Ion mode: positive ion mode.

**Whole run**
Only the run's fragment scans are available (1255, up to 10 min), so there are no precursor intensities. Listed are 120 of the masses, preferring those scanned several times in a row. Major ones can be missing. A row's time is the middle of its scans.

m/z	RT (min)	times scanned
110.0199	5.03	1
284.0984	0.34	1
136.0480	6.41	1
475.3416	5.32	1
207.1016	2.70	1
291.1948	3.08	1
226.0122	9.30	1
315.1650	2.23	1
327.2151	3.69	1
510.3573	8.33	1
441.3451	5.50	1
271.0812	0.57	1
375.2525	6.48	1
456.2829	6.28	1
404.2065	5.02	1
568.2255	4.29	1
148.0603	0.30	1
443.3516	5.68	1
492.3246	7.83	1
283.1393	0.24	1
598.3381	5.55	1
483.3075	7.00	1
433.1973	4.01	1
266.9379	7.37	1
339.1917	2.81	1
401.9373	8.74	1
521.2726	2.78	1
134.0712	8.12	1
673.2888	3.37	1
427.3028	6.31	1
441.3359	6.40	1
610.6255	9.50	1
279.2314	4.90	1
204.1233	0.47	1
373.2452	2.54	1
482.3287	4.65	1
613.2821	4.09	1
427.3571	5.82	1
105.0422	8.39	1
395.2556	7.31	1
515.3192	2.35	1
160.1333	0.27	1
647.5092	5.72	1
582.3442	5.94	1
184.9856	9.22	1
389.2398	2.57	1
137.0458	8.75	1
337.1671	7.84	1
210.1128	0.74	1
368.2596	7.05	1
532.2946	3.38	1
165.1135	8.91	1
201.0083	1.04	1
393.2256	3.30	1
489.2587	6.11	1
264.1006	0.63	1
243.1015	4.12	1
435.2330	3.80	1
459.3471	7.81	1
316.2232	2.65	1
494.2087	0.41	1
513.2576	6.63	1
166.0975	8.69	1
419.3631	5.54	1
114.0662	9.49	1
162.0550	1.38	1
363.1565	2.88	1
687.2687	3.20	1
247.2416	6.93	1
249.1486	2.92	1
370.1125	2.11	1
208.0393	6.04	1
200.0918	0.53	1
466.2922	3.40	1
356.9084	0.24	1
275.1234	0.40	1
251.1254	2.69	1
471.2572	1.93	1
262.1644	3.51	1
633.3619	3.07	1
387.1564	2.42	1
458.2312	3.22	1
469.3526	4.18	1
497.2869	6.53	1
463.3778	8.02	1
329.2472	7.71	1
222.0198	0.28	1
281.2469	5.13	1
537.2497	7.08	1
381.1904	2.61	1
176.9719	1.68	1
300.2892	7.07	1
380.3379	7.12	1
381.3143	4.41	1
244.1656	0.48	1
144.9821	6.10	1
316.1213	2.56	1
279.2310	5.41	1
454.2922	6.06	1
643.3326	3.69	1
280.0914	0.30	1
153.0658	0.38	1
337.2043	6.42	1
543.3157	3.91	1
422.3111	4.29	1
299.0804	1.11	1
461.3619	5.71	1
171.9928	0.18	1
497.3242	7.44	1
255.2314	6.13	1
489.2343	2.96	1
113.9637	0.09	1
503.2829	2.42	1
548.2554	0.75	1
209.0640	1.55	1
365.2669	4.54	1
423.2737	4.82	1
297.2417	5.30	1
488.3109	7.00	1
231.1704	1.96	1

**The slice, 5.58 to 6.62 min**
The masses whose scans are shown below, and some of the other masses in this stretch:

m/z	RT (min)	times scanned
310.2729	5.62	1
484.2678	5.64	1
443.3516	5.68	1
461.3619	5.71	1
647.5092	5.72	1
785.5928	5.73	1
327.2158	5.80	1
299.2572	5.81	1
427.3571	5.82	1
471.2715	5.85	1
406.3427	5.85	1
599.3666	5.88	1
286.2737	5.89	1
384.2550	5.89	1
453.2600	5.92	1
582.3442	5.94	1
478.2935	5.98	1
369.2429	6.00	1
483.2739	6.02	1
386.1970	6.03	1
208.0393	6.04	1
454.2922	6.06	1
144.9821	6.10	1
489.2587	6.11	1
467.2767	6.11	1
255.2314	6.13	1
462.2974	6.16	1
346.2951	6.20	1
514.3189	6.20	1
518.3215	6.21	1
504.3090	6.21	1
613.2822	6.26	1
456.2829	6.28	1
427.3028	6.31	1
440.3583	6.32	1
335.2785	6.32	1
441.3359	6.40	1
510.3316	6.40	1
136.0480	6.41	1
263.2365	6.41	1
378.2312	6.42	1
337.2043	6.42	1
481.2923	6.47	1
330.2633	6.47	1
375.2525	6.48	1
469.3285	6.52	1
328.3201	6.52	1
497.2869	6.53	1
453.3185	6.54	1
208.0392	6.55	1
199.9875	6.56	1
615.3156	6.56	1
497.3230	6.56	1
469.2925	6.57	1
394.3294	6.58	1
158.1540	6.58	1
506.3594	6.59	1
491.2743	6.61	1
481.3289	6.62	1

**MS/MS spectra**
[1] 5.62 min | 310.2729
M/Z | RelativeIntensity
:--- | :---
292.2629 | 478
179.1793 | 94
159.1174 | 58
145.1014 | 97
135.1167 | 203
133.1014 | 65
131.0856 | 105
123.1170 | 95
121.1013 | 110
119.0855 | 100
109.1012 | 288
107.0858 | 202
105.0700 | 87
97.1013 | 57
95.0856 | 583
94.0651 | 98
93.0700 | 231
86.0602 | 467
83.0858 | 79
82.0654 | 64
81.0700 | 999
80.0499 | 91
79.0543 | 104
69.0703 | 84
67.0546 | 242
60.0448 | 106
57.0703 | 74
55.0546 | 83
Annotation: Ion formula C19H36NO2+; adduct and structure open.
Peak formulas, by exact mass:
- 55.0546 = C4H7+
- 57.0703 = C4H9+
- 60.0448 = C2H6NO+
- 67.0546 = C5H7+
- 69.0703 = C5H9+
- 79.0543 = C6H7+
- 80.0499 = C5H6N+
- 81.0700 = C6H9+
- 82.0654 = C5H8N+
- 83.0858 = C6H11+
- 86.0602 = C4H8NO+
- 93.0700 = C7H9+
- 94.0651 = C6H8N+
- 95.0856 = C7H11+
- 97.1013 = C7H13+
- 105.0700 = C8H9+
- 107.0858 = C8H11+
- 109.1012 = C8H13+
- 119.0855 = C9H11+
- 121.1013 = C9H13+
- 123.1170 = C9H15+
- 131.0856 = C10H11+
- 133.1014 = C10H13+
- 135.1167 = C10H15+
- 145.1014 = C11H13+
- 159.1174 = C12H15+
- 179.1793 = C13H23+
- 292.2629 = C19H34NO+ (loss of H2O)

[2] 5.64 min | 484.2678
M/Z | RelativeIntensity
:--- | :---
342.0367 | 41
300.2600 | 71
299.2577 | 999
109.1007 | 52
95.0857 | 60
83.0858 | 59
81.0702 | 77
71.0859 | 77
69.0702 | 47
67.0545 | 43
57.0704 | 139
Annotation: Ion formula C21H43NO9P+; adduct and structure open. Class: Glycerophospholipids.
Peak formulas, by exact mass:
- 57.0704 = C4H9+
- 67.0545 = C5H7+
- 69.0702 = C5H9+
- 71.0859 = C5H11+
- 81.0702 = C6H9+
- 83.0858 = C6H11+
- 95.0857 = C7H11+
- 109.1007 = C8H13+
- 299.2577 = C18H35O3+

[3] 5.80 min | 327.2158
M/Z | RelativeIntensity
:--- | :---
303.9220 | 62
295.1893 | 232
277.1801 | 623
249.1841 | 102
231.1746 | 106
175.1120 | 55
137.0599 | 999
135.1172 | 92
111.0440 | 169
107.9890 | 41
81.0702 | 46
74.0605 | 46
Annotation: Ion C18H31O5+, likely [M+H]+ of C18H30O5; structure open.
Structure candidates for C18H30O5 [M+H]+, most likely first:
- 0.41 11-(2-methoxy-3,4-dimethyl-5-oxofuran-2-yl)undecanoic acid, COC1(CCCCCCCCCCC(=O)O)OC(=O)C(C)=C1C
- 0.11 COC(=O)CCCCCCCCCCC1(O)OC(=O)C(C)=C1C
- 0.48 none of these
Peak formulas, by exact mass:
- 81.0702 = C6H9+
- 111.0440 = C6H7O2+
- 135.1172 = C10H15+
- 137.0599 = C8H9O2+
- 175.1120 = C12H15O+
- 231.1746 = C16H23O+
- 249.1841 = C16H25O2+ (loss of C2H6O3)
- 277.1801 = C17H25O3+
- 295.1893 = C17H27O4+ (loss of CH4O)

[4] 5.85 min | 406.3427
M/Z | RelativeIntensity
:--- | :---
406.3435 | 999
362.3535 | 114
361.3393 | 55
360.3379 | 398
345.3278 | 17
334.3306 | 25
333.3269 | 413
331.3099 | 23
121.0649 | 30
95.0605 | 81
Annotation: Ion C24H44N3O2+, likely [M+H]+ of C24H43N3O2; structure open. Class: Carboxylic acids and derivatives.
Peak formulas, by exact mass:
- 95.0605 = C5H7N2+
- 121.0649 = C8H9O+
- 331.3099 = C22H39N2+ (loss of C2H5NO2)
- 333.3269 = C22H41N2+ (loss of C2H3NO2)
- 345.3278 = C23H41N2+ (loss of CH3NO2)
- 360.3379 = C23H42N3+ (loss of CH2O2)
- 362.3535 = C23H44N3+ (loss of CO2)
- 406.3435 = precursor

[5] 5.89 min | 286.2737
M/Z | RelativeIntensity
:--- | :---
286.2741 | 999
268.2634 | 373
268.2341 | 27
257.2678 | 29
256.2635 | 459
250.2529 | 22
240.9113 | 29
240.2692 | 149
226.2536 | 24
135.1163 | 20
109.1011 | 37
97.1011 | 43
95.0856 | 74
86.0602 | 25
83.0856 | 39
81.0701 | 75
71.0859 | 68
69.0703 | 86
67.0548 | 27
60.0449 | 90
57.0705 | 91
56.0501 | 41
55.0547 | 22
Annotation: Ion formula C17H36NO2+; adduct and structure open. Class: Organooxygen compounds.
Peak formulas, by exact mass:
- 55.0547 = C4H7+
- 56.0501 = C3H6N+
- 57.0705 = C4H9+
- 60.0449 = C2H6NO+
- 67.0548 = C5H7+
- 69.0703 = C5H9+
- 71.0859 = C5H11+
- 81.0701 = C6H9+
- 83.0856 = C6H11+
- 86.0602 = C4H8NO+
- 95.0856 = C7H11+
- 97.1011 = C7H13+
- 109.1011 = C8H13+
- 135.1163 = C10H15+
- 226.2536 = C15H32N+ (loss of C2H4O2)
- 240.2692 = C16H34N+ (loss of CH2O2)
- 250.2529 = C17H32N+ (loss of 2 H2O)
- 256.2635 = C16H34NO+ (loss of CH2O)
- 268.2634 = C17H34NO+ (loss of H2O)
- 286.2741 = precursor

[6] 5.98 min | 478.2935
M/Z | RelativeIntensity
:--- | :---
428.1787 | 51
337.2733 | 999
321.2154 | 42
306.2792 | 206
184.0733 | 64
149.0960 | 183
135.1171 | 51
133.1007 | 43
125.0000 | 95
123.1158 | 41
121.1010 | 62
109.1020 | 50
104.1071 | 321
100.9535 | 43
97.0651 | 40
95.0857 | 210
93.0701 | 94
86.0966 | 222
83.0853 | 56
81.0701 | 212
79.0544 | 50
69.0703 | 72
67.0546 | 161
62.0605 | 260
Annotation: Ion formula C23H45NO7P+; adduct and structure open. Class: Glycerophospholipids.
Peak formulas, by exact mass:
- 62.0605 = C2H8NO+
- 67.0546 = C5H7+
- 69.0703 = C5H9+
- 79.0544 = C6H7+
- 81.0701 = C6H9+
- 83.0853 = C6H11+
- 86.0966 = C5H12N+
- 93.0701 = C7H9+
- 95.0857 = C7H11+
- 97.0651 = C6H9O+
- 104.1071 = C5H14NO+
- 109.1020 = C8H13+
- 121.1010 = C9H13+
- 125.0000 = C2H6O4P+
- 133.1007 = C10H13+
- 135.1171 = C10H15+
- 149.0960 = C10H13O+
- 184.0733 = C5H15NO4P+
- 306.2792 = C20H36NO+
- 337.2733 = C21H37O3+

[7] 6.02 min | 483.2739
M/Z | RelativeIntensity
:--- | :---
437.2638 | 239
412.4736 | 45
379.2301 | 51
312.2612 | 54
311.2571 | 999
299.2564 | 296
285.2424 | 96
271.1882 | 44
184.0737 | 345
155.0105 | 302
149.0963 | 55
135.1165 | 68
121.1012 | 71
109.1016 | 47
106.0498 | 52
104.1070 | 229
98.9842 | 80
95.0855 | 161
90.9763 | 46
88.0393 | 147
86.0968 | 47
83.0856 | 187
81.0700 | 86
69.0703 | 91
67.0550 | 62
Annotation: Small ions: 149.0963 C10H13O+, 135.1165 C10H15+, 121.1012 C9H13+, 106.0498 C3H8NO3+, 104.1070 C5H14NO+, 95.0855 C7H11+, 88.0393 C3H6NO2+, 83.0856 C6H11+, 81.0700 C6H9+, 69.0703 C5H9+, 67.0550 C5H7+. Possible markers: 104.1070 (choline).

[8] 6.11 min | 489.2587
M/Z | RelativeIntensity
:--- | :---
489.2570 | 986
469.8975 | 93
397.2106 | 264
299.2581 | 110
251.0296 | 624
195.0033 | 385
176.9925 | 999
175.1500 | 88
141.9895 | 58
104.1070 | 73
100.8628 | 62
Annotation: A weak lead: LPG O-16:2, C22H43O8P, [M+Na]+.
Peak formulas, by exact mass:
- 176.9925 = C3H7NaO5P+
- 195.0033 = C3H9NaO6P+
- 251.0296 = C6H13NaO7P+
- 299.2581 = C18H35O3+
- 397.2106 = C19H35NaO5P+ (loss of C3H8O3)
- 489.2570 = precursor

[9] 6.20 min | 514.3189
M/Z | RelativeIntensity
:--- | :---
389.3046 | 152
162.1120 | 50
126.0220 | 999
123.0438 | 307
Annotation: Ion formula probably C27H48NO6S+.
Structure candidates for C27H47NO6S [M+H]+, most likely first:
- 0.10 CC(CC(C)C1CCC2C3C(O)CC4CC(O)CCC4(C)C3CCC12C)C(=O)NCCS(=O)(=O)O
- 0.07 CC(CCC(=O)NCCS(=O)(=O)O)C1CCC2C3CCC4CC(O)CC(C)C4(C)C3CC(O)C12C
- 0.06 COC1CCC2(C)C(C1)CC(O)C1C2CCC2(C)C(C(C)CCC(=O)NCCS(=O)(=O)O)CCC12
- 0.05 CC(CCCC(=O)NCCS(=O)(=O)O)C1CCC2C1C(C)CC1C2C(O)CC2CC(O)CCC21C
- 0.04 CCC1C(O)C2C3CCC(C(C)CC(=O)NCCS(=O)(=O)O)C3C(C)CC2C2(C)CCC(O)CC12
- 0.68 none of these
Peak formulas, by exact mass:
- 123.0438 = C7H7O2+
- 126.0220 = C2H8NO3S+
- 162.1120 = C7H16NO3+
- 389.3046 = C25H41O3+

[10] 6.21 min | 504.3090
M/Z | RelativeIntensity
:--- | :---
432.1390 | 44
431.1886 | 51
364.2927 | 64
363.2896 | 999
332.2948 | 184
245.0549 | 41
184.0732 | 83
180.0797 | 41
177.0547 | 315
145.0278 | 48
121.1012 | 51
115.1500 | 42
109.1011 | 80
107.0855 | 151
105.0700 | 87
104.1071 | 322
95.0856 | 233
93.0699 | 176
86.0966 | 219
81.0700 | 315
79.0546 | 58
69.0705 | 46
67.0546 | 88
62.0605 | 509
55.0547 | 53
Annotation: Ion formula C25H47NO7P+; adduct and structure open. Class: Glycerophospholipids.
Peak formulas, by exact mass:
- 55.0547 = C4H7+
- 62.0605 = C2H8NO+
- 67.0546 = C5H7+
- 69.0705 = C5H9+
- 79.0546 = C6H7+
- 81.0700 = C6H9+
- 86.0966 = C5H12N+
- 93.0699 = C7H9+
- 95.0856 = C7H11+
- 104.1071 = C5H14NO+
- 105.0700 = C8H9+
- 107.0855 = C8H11+
- 109.1011 = C8H13+
- 121.1012 = C9H13+
- 145.0278 = C9H5O2+
- 177.0547 = C10H9O3+
- 184.0732 = C5H15NO4P+
- 332.2948 = C22H38NO+
- 363.2896 = C23H39O3+

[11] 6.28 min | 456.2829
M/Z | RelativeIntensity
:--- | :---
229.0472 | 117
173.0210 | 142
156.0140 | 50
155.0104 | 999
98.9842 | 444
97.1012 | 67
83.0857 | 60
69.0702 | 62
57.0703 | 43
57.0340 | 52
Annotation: Small ions: 97.1012 C7H13+, 83.0857 C6H11+, 69.0702 C5H9+, 57.0340 C3H5O+.

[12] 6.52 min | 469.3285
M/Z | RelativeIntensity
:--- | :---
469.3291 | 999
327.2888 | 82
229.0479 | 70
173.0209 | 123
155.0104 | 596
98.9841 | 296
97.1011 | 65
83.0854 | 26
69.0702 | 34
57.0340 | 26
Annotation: Ion formula probably C23H50O7P+.
Peak formulas, by exact mass:
- 57.0340 = C3H5O+
- 69.0702 = C5H9+
- 83.0854 = C6H11+
- 97.1011 = C7H13+
- 98.9841 = H4O4P+
- 155.0104 = C3H8O5P+
- 173.0209 = C3H10O6P+
- 229.0479 = C6H14O7P+
- 327.2888 = C20H39O3+
- 469.3291 = precursor

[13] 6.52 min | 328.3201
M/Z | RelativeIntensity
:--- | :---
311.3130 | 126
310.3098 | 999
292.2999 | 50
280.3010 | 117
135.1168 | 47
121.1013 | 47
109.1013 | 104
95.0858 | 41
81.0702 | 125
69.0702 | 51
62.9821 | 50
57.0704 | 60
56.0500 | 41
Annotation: Ion C20H42NO2+, likely [M+H]+ of C20H41NO2; structure open. Class: Organooxygen compounds.
Peak formulas, by exact mass:
- 56.0500 = C3H6N+
- 57.0704 = C4H9+
- 69.0702 = C5H9+
- 81.0702 = C6H9+
- 95.0858 = C7H11+
- 109.1013 = C8H13+
- 121.1013 = C9H13+
- 135.1168 = C10H15+
- 280.3010 = C19H38N+ (loss of CH4O2)
- 292.2999 = C20H38N+ (loss of 2 H2O)
- 310.3098 = C20H40NO+ (loss of H2O)

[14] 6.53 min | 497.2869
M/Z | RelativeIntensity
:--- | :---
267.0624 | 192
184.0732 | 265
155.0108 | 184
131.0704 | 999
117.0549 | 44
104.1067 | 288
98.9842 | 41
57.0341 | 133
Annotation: Ion formula probably C23H46O9P+.
Peak formulas, by exact mass:
- 57.0341 = C3H5O+
- 98.9842 = H4O4P+
- 117.0549 = C5H9O3+
- 131.0704 = C6H11O3+
- 155.0108 = C3H8O5P+
- 267.0624 = C9H16O7P+

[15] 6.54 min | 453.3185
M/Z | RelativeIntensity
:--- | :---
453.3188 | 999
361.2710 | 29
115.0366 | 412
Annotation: Ion C24H46NaO6+, likely [M+Na]+ of C24H46O6; structure open.
Peak formulas, by exact mass:
- 115.0366 = C3H8NaO3+
- 361.2710 = C21H38NaO3+ (loss of C3H8O3)
- 453.3188 = precursor

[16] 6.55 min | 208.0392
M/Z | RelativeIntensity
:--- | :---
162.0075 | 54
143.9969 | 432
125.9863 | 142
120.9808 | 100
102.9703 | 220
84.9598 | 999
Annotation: Reads as calcium adduct ion (CaC7H10N3O2+).

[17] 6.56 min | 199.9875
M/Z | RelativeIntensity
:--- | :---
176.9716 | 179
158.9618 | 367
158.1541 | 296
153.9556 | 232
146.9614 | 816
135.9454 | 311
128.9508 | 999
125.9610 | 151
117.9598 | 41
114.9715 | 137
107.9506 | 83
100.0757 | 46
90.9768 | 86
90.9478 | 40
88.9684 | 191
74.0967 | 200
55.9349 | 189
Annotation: Reads as inorganic or metal-containing ion.

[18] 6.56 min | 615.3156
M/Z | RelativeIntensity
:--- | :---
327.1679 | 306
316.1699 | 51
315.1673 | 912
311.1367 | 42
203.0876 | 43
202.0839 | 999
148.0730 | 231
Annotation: Ion C33H44N4NaO6+, likely [M+Na]+ of C33H44N4O6; structure open. Class: Tetrapyrroles and derivatives.
Structure candidates for C33H44N4O6 [M+Na]+, most likely first:
- 0.14 C=CC1=C(C)C(Cc2[nH]c(CC3=C(CCC(=O)O)C(C)C(=CC4NC(=O)C(C)C4CC)N3)c(CCC(=O)O)c2C)NC1=O
- 0.86 none of these
Peak formulas, by exact mass:
- 148.0730 = C7H11NNaO+
- 202.0839 = C10H13NNaO2+
- 311.1367 = C16H20N2NaO3+

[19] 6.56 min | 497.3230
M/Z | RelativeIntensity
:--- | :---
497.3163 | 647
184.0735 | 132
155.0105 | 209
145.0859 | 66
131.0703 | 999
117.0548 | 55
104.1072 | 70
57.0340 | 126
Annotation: Small ions: 145.0859 C7H13O3+, 131.0703 C6H11O3+, 117.0548 C5H9O3+, 104.1072 C5H14NO+, 57.0340 C3H5O+.

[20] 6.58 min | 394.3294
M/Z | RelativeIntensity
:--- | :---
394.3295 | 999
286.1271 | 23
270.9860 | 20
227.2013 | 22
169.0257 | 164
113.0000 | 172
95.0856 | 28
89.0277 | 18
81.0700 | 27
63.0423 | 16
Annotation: Small ions: 95.0856 C7H11+, 81.0700 C6H9+.

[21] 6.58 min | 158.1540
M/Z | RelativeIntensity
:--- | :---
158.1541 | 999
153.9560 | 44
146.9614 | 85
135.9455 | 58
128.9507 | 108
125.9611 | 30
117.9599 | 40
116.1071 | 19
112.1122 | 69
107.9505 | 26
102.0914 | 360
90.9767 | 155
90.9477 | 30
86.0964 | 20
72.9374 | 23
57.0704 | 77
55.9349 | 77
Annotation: Ion C9H20NO+, likely [M+H]+ of C9H19NO; structure open.

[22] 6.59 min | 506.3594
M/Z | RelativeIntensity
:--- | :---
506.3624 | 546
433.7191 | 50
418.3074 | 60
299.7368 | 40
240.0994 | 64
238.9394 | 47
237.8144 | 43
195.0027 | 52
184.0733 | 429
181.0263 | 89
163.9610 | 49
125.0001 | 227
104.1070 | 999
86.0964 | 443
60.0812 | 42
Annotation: Ion C26H53NO6P+, likely [M+H]+ of C26H52NO6P; structure open. Class: Glycerophospholipids.
Peak formulas, by exact mass:
- 60.0812 = C3H10N+
- 86.0964 = C5H12N+
- 104.1070 = C5H14NO+
- 125.0001 = C2H6O4P+
- 181.0263 = C5H10O5P+
- 184.0733 = C5H15NO4P+
- 240.0994 = C8H19NO5P+
- 418.3074 = C22H45NO4P+ (loss of C4H8O2)
- 506.3624 = precursor

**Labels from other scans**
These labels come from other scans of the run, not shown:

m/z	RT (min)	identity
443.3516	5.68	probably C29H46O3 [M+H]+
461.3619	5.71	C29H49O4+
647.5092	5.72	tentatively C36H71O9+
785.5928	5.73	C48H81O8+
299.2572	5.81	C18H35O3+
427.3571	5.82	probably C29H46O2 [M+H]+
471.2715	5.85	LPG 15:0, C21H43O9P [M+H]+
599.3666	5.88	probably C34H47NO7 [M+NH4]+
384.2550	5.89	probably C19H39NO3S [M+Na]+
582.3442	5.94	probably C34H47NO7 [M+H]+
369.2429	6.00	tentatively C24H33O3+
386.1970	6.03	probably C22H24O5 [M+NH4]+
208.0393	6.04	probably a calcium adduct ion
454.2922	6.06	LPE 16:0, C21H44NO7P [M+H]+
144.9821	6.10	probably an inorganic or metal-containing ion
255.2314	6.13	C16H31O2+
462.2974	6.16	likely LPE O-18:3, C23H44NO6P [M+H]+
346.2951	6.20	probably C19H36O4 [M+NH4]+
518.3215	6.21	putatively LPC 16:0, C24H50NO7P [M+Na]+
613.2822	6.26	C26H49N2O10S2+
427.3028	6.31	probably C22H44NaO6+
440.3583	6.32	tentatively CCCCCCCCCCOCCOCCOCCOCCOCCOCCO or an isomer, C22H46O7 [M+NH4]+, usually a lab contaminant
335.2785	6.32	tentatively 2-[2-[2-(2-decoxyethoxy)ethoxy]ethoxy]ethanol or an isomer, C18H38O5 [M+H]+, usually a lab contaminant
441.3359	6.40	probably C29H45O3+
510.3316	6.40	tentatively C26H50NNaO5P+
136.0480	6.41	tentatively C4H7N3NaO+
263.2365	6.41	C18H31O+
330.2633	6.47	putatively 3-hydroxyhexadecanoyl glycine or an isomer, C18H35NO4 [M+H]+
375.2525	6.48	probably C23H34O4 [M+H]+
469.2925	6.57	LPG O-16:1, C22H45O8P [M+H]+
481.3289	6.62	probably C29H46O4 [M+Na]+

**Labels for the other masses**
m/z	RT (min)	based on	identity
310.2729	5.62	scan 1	C19H36NO2+
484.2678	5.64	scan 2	C21H43NO9P+
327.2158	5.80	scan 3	probably C18H30O5 [M+H]+
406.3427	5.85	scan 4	probably C24H43N3O2 [M+H]+
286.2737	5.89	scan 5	C17H36NO2+
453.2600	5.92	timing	probably [M+H-H2O]+ of the molecule that gives 471.2715 (LPG 15:0)
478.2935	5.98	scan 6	C23H45NO7P+
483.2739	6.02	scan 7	unlabelled
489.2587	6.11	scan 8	tentatively LPG O-16:2, C22H43O8P [M+Na]+
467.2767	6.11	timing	probably [M+H]+ of the molecule that gives 489.2587 (tentatively LPG O-16:2)
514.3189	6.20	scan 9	tentatively C27H48NO6S+
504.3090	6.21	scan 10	C25H47NO7P+
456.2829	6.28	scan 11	unlabelled
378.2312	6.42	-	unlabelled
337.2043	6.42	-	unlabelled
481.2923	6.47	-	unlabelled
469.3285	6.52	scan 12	tentatively C23H50O7P+
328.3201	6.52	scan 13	probably C20H41NO2 [M+H]+
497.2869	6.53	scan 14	tentatively C23H46O9P+
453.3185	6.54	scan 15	probably C24H46O6 [M+Na]+
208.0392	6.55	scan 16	probably a calcium adduct ion
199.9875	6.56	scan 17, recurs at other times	probably an inorganic or metal-containing ion (perhaps background, or a peak's tail)
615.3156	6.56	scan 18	probably C33H44N4O6 [M+Na]+
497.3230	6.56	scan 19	unlabelled
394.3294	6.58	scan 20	unlabelled
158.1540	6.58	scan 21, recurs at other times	probably C9H19NO [M+H]+ (perhaps background, or a peak's tail)
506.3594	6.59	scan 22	probably C26H52NO6P [M+H]+
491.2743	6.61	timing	probably [M+Na]+ of the molecule that gives 469.2925 (LPG O-16:1)

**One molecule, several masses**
- At 5.85 min, 2 masses probably come from one molecule, LPG 15:0 (C21H43O9P): 471.2715 [M+H]+ and 453.2600 [M+H-H2O]+.
- At 6.11 min, 2 masses probably come from one molecule, tentatively LPG O-16:2 (C22H43O8P): 489.2587 [M+Na]+ and 467.2767 [M+H]+.
- At 6.57 min, 2 masses probably come from one molecule, LPG O-16:1 (C22H45O8P): 469.2925 [M+H]+ and 491.2743 [M+Na]+.